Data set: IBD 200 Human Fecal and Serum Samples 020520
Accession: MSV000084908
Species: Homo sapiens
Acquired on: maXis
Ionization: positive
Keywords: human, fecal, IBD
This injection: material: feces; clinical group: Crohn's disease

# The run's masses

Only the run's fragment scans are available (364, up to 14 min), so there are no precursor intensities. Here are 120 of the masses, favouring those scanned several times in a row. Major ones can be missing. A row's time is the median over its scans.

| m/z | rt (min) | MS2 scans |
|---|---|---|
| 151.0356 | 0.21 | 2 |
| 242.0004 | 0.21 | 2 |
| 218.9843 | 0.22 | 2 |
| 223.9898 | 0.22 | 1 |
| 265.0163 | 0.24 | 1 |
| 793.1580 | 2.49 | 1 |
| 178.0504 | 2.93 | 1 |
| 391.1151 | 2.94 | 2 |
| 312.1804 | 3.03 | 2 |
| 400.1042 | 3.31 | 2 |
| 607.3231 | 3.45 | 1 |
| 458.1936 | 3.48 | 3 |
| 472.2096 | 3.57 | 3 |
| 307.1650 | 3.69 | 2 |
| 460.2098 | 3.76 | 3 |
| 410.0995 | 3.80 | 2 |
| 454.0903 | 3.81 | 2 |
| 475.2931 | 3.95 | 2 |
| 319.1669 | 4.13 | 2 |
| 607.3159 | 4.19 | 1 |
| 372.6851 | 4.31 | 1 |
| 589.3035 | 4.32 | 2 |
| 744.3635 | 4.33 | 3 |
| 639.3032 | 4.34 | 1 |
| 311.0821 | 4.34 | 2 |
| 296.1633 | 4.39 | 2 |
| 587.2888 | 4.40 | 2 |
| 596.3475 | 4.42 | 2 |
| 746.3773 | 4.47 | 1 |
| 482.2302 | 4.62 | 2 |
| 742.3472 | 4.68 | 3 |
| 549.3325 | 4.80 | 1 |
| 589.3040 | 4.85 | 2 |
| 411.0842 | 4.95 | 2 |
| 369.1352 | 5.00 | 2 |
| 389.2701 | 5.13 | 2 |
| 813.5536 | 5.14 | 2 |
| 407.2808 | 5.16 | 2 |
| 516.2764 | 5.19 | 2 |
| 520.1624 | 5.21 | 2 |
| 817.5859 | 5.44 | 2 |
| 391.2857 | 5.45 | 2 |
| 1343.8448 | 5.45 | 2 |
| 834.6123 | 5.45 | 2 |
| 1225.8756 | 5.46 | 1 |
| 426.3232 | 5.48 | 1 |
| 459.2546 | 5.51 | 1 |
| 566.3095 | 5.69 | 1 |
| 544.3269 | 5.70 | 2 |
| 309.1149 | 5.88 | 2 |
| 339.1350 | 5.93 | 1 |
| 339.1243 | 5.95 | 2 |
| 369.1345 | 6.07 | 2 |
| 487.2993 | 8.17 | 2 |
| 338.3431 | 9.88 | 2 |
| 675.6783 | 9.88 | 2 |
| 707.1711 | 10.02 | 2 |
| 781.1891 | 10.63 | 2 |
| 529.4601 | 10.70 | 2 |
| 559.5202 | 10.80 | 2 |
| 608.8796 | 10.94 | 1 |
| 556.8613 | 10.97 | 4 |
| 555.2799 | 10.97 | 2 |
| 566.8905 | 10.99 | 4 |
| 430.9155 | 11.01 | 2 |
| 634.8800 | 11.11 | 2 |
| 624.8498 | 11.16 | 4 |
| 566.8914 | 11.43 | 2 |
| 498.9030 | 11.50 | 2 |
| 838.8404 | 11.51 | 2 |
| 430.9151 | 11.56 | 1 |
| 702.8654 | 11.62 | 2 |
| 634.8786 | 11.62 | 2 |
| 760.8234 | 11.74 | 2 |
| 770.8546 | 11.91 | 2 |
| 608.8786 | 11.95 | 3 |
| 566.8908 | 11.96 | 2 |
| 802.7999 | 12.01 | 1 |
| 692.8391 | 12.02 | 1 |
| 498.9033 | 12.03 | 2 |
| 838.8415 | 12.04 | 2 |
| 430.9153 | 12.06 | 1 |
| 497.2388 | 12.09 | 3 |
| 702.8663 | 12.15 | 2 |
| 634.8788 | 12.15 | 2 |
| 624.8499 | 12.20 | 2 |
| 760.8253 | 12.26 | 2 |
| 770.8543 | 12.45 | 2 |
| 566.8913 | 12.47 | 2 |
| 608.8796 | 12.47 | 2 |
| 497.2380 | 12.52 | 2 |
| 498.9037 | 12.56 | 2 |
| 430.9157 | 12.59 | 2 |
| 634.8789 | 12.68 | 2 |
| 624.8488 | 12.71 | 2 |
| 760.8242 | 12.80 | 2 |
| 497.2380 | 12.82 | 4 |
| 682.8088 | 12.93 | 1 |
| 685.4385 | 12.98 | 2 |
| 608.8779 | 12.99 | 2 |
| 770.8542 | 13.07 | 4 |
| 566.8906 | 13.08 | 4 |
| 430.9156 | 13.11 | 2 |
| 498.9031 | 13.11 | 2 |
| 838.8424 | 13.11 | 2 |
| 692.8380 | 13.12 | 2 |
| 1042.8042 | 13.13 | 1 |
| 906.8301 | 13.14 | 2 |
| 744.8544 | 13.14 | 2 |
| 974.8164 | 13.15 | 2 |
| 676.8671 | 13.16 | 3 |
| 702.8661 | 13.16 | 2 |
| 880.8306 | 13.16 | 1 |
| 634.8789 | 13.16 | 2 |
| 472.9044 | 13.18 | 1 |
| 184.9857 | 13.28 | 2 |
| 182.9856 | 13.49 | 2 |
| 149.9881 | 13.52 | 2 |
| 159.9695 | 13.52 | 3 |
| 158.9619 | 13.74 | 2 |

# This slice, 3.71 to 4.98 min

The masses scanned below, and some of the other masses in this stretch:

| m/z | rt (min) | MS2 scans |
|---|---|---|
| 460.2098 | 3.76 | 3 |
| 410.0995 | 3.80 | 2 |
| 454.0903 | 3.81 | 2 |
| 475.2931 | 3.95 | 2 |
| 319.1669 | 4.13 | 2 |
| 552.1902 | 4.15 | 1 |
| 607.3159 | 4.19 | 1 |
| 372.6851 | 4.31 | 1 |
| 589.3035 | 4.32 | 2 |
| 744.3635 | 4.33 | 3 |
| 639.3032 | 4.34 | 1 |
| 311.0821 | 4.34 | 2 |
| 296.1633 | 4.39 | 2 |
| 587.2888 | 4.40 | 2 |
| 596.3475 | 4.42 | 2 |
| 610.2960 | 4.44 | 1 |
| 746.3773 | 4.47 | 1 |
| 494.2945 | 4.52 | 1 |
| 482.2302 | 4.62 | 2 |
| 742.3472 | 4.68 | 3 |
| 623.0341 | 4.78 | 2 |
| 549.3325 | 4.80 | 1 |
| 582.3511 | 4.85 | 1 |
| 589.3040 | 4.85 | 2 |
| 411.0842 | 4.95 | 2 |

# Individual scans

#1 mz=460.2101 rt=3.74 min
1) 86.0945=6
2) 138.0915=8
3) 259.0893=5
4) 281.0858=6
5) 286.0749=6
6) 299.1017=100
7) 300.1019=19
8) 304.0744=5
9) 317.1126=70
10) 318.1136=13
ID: Best ion formula, uncertain: C23H30N3O7+.
Assigned peaks: 317.1126 C16H17N2O5+ | 300.1019 C20H14NO2+ | 299.1017 C16H15N2O4+ | 138.0915 C8H12NO+

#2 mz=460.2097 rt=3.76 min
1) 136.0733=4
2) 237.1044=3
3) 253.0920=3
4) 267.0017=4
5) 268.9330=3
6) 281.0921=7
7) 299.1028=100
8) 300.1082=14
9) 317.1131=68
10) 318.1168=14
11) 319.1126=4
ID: Best ion formula, uncertain: C23H30N3O7+.
Assigned peaks: 317.1131 C16H17N2O5+ | 299.1028 C16H15N2O4+ | 281.0921 C16H13N2O3+

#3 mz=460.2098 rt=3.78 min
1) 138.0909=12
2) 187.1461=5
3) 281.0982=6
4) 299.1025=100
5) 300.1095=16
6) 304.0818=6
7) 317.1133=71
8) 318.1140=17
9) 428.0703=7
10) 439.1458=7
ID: Best ion formula, uncertain: C23H30N3O7+.
Assigned peaks: 317.1133 C16H17N2O5+ | 304.0818 C15H14NO6+ | 300.1095 C16H16N2O4+• | 299.1025 C16H15N2O4+ | 138.0909 C8H12NO+

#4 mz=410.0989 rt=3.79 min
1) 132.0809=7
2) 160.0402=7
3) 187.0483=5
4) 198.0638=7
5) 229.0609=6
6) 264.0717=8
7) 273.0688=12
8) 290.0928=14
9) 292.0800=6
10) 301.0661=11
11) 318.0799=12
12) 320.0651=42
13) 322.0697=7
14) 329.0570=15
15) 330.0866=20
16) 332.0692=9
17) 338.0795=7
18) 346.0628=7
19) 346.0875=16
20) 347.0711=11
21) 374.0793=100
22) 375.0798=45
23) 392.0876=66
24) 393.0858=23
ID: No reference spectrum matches. No confident formula. Neutral losses: H2O to 392.0876. Low-mass fragments fit 132.0809 C9H10N+.

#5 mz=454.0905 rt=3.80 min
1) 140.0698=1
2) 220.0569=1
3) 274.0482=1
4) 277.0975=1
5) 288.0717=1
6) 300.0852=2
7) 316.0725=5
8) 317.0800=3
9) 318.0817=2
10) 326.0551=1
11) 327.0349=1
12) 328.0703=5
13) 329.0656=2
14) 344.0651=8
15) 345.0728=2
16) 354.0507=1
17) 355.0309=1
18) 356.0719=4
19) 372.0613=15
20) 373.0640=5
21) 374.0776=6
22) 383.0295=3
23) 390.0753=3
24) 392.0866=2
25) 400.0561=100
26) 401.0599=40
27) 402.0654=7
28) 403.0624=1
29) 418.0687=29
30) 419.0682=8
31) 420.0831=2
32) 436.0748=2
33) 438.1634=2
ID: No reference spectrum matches. No confident formula. Neutral losses: 2 H2O to 418.0687, 3 H2O to 400.0561.

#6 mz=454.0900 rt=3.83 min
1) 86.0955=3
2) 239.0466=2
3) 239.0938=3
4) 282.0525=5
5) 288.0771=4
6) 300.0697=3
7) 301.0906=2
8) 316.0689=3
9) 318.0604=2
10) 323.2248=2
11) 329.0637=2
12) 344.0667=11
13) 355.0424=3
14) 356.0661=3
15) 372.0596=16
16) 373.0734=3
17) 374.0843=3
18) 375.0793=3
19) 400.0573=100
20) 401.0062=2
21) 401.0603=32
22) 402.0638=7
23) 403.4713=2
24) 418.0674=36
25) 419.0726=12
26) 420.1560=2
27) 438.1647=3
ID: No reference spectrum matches. No confident formula. Neutral losses: 2 H2O to 418.0674, 3 H2O to 400.0573.

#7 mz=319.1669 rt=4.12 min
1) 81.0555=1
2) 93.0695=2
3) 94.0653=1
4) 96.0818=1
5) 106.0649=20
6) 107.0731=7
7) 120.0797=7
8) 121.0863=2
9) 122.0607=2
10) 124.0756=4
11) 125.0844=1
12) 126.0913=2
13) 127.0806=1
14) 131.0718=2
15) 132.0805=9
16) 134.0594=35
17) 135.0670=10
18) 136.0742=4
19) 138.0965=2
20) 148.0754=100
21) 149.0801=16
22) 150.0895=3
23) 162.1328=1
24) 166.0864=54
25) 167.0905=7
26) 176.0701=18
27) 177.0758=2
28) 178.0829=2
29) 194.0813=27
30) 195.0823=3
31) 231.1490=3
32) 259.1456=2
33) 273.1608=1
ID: C17H23N2O4+; most likely C17H22N2O4 as [M+H]+. No structure assigned.
Assigned peaks: 194.0813 C10H12NO3+ | 176.0701 C10H10NO2+ | 166.0864 C9H12NO2+ | 148.0754 C9H10NO+ | 135.0670 C8H9NO+• | 134.0594 C8H8NO+ | 132.0805 C9H10N+ | 124.0756 C7H10NO+ | 106.0649 C7H8N+

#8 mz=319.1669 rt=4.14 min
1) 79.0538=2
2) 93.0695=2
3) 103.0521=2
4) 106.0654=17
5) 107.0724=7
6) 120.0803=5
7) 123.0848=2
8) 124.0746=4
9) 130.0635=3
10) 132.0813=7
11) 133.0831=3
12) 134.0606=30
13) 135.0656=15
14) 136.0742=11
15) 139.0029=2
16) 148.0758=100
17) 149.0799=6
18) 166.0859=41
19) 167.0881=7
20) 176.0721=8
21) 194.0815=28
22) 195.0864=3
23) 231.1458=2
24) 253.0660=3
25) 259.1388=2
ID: C17H23N2O4+; most likely C17H22N2O4 as [M+H]+. No structure assigned.
Assigned peaks: 194.0815 C10H12NO3+ | 166.0859 C9H12NO2+ | 148.0758 C9H10NO+ | 134.0606 C8H8NO+ | 132.0813 C9H10N+ | 120.0803 C8H10N+ | 106.0654 C7H8N+

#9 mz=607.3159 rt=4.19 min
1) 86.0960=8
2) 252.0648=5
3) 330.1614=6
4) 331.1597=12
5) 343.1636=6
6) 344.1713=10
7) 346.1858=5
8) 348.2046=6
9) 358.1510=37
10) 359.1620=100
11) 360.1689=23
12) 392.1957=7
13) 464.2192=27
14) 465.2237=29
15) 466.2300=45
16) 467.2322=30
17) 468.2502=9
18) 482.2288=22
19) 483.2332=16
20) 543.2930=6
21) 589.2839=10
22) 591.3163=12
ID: C33H43N4O7+; most likely C33H42N4O7 as [M+H]+. No structure assigned. This scan alone may not settle the call.
Assigned peaks: 482.2288 C26H32N3O6+ | 467.2322 C30H31N2O3+ | 392.1957 C23H26N3O3+ | 360.1689 C19H24N2O5+• | 359.1620 C22H21N3O2+• | 358.1510 C19H22N2O5+• | 346.1858 C16H28NO7+ | 344.1713 C16H26NO7+ | 252.0648 C15H10NO3+ | 86.0960 C5H12N+

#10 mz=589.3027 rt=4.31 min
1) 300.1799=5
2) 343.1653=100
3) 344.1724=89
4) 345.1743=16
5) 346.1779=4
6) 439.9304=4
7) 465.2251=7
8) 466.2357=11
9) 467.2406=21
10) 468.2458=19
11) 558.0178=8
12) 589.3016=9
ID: [M+H]+ of C33H40N4O6; best candidate, uncertain: C=CC1=C(C)C(CC2=NC(=Cc3[nH]c(CC4NC(=O)C(C)=C4CC)c(C)c3CCC(=O)O)C(CCC(=O)O)=C2C)NC1=O. Class: Tetrapyrroles and derivatives.
Assigned peaks: 589.3016 C33H41N4O6+ precursor | 467.2406 C26H33N3O5+• | 344.1724 C19H24N2O4+• | 343.1653 C19H23N2O4+ | 300.1799 C15H26NO5+
Candidates for C33H40N4O6 [M+H]+, with the chance of each: C=CC1=C(C)C(CC2=NC(=Cc3[nH]c(CC4NC(=O)C(C)=C4CC)c(C)c3CCC(=O)O)C(CCC(=O)O)=C2C)NC1=O (0.54) | something else (0.46)

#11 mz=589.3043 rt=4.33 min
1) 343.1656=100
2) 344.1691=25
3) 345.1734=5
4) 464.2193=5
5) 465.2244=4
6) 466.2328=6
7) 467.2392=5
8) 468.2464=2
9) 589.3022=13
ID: [M+H]+ of C33H40N4O6; best candidate, uncertain: C=CC1=C(C)C(CC2=NC(=Cc3[nH]c(CC4NC(=O)C(C)=C4CC)c(C)c3CCC(=O)O)C(CCC(=O)O)=C2C)NC1=O. Class: Tetrapyrroles and derivatives.
Assigned peaks: 589.3022 C33H41N4O6+ precursor | 466.2328 C26H32N3O5+ | 343.1656 C19H23N2O4+
Candidates for C33H40N4O6 [M+H]+, with the chance of each: C=CC1=C(C)C(CC2=NC(=Cc3[nH]c(CC4NC(=O)C(C)=C4CC)c(C)c3CCC(=O)O)C(CCC(=O)O)=C2C)NC1=O (0.55) | something else (0.45)

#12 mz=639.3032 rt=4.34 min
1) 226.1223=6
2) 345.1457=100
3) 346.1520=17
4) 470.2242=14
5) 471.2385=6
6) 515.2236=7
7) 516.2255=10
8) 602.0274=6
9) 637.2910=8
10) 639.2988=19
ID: C33H43N4O9+; most likely C33H42N4O9 as [M+H]+. No structure assigned.

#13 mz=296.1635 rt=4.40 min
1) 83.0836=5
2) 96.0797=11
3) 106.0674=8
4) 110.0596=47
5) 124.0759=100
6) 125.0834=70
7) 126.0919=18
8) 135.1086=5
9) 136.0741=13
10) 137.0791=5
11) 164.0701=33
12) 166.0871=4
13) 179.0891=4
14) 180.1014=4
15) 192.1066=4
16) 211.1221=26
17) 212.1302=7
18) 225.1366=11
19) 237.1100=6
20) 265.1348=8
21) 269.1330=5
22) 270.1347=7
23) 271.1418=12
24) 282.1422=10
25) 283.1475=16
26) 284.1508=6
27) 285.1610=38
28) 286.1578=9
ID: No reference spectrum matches. Formula candidates: C12H27NO5P+ 0.31. Low-mass fragments fit 124.0759 C7H10NO+, 110.0596 C6H8NO+.

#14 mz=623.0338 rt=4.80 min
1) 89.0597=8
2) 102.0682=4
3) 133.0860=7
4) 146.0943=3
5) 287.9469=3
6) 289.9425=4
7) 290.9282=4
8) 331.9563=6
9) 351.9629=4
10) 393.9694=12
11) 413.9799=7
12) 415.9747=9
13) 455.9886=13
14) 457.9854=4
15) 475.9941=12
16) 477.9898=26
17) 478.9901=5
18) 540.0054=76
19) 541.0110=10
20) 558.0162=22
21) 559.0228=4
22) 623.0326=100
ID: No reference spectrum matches. No confident formula. Low-mass fragments fit 133.0860 C6H13O3+, 89.0597 C4H9O2+.

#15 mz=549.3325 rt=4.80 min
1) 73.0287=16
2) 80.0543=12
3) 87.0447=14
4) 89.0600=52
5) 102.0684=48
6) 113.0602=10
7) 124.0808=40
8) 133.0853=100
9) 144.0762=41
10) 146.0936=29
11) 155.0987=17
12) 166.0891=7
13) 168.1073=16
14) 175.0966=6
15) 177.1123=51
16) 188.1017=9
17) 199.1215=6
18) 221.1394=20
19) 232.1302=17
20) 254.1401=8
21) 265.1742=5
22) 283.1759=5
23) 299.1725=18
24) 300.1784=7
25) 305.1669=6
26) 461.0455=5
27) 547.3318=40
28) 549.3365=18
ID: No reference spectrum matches. No confident formula. Low-mass fragments fit 144.0762 C5H10N3O2+, 113.0602 C6H9O2+, 89.0600 C4H9O2+, 73.0287 C3H5O2+. Often a marker: 89.0600 (polyethylene glycol unit); isomers are possible.

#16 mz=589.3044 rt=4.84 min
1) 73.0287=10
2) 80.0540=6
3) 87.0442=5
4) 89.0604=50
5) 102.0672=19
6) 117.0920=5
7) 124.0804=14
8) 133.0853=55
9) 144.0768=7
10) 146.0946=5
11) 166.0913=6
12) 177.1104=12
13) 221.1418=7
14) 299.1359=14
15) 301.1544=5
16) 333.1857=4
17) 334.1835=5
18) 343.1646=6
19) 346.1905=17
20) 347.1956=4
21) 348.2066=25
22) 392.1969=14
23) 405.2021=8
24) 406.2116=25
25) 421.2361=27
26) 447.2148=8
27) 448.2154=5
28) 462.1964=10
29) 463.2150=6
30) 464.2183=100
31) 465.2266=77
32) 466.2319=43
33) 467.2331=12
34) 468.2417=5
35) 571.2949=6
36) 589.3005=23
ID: C33H41N4O6+; most likely C33H40N4O6 as [M+H]+. No structure assigned. Class: Tetrapyrroles and derivatives.
Assigned peaks: 589.3005 C33H41N4O6+ precursor | 466.2319 C26H32N3O5+ | 465.2266 C28H33O6+ | 464.2183 C26H30N3O5+ | 421.2361 C27H33O4+ | 406.2116 C24H28N3O3+ | 405.2021 C21H29N2O6+ | 392.1969 C23H26N3O3+ | 348.2066 C22H26N3O+ | 346.1905 C22H24N3O+ | 343.1646 C19H23N2O4+ | 333.1857 C23H25O2+ | 301.1544 C17H21N2O3+ | 144.0768 C5H10N3O2+ | 87.0442 C4H7O2+ | 73.0287 C3H5O2+
Candidates for C33H40N4O6 [M+H]+, with the chance of each: CC=C1C(=CC2=NC(=Cc3[nH]c(CC4NC(=O)C(CC)=C4C)c(C)c3CCC(=O)O)C(CCC(=O)O)=C2C)NC(=O)C1C (in silico) (0.10) | something else (0.90)

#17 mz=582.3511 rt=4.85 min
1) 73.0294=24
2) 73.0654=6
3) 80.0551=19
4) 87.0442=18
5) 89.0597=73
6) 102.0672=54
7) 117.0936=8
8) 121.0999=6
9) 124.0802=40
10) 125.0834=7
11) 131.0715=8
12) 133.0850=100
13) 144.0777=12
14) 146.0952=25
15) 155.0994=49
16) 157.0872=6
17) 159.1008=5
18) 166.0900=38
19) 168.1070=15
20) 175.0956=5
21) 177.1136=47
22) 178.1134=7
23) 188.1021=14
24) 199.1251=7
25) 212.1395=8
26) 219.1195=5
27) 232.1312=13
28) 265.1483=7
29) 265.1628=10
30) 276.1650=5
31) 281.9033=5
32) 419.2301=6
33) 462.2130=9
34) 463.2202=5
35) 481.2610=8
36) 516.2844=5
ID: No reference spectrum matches. No confident formula. Low-mass fragments fit 89.0597 C4H9O2+, 87.0442 C4H7O2+. Often a marker: 89.0597 (polyethylene glycol unit); isomers are possible.

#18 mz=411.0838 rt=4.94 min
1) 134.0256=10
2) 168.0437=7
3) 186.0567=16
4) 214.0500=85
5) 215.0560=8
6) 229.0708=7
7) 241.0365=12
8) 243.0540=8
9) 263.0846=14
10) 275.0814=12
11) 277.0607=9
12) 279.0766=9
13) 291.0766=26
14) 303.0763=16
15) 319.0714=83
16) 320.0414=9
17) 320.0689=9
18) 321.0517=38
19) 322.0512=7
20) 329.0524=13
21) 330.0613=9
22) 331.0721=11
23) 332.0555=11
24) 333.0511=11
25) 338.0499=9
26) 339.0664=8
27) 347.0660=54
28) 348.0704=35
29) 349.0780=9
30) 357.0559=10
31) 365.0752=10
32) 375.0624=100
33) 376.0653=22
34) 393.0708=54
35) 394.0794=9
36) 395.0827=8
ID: C20H15N2O8+; most likely C20H14N2O8 as [M+H]+. No structure assigned. Class: Benzene and substituted derivatives.
Assigned peaks: 393.0708 C20H13N2O7+ (loss of H2O) | 347.0660 C19H11N2O5+ (loss of CH2O2 + H2O) | 332.0555 C19H10NO5+ (loss of CH5NO3) | 331.0721 C19H11N2O4+ (loss of CH4O4) | 330.0613 C16H12NO7+ (loss of C4H3NO) | 329.0524 C16H11NO7+• | 319.0714 C18H11N2O4+ (loss of C2H4O4) | 303.0763 C18H11N2O3+ | 291.0766 C17H11N2O3+ | 279.0766 C16H11N2O3+ | 277.0607 C16H9N2O3+ | 275.0814 C17H11N2O2+ | 241.0365 C13H7NO4+• | 214.0500 C12H8NO3+ | 168.0437 C11H6NO+
Candidates for C20H14N2O8 [M+H]+, with the chance of each: O=C1C=C(Nc2ccc(O)c(C(=O)O)c2)C(=O)C=C1Nc1ccc(O)c(C(=O)O)c1 (0.10) | something else (0.90)

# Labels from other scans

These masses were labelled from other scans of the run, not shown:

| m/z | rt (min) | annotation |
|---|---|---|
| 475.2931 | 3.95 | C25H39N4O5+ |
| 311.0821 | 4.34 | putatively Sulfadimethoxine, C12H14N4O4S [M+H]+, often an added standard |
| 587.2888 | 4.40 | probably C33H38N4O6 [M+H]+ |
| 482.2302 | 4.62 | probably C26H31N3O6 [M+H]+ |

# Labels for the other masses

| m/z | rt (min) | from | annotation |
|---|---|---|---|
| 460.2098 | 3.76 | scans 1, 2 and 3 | tentatively C23H30N3O7+ |
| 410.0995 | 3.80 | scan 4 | unknown |
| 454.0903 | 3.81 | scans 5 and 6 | unknown |
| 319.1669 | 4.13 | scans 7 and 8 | probably C17H22N2O4 [M+H]+ |
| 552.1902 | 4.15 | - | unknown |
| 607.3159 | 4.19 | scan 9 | probably C33H42N4O7 [M+H]+ |
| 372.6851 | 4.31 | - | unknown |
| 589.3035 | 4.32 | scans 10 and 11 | tentatively C=CC1=C(C)C(CC2=NC(=Cc3[nH]c(CC4NC(=O)C(C)=C4CC)c(C)c3CCC(=O)O)C(CCC(=O)O)=C2C)NC1=O, C33H40N4O6 [M+H]+ |
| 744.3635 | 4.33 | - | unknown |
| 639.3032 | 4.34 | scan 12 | probably C33H42N4O9 [M+H]+ |
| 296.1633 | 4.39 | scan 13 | unknown |
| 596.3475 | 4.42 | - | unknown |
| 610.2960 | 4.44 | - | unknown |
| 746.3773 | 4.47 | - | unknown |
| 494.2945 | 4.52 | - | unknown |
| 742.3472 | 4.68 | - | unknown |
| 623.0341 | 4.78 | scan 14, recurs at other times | unknown (perhaps background, or a peak's tail) |
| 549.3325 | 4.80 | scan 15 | unknown |
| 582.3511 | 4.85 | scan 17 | unknown |
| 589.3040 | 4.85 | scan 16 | probably C33H40N4O6 [M+H]+ |
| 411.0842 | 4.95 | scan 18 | probably C20H14N2O8 [M+H]+ |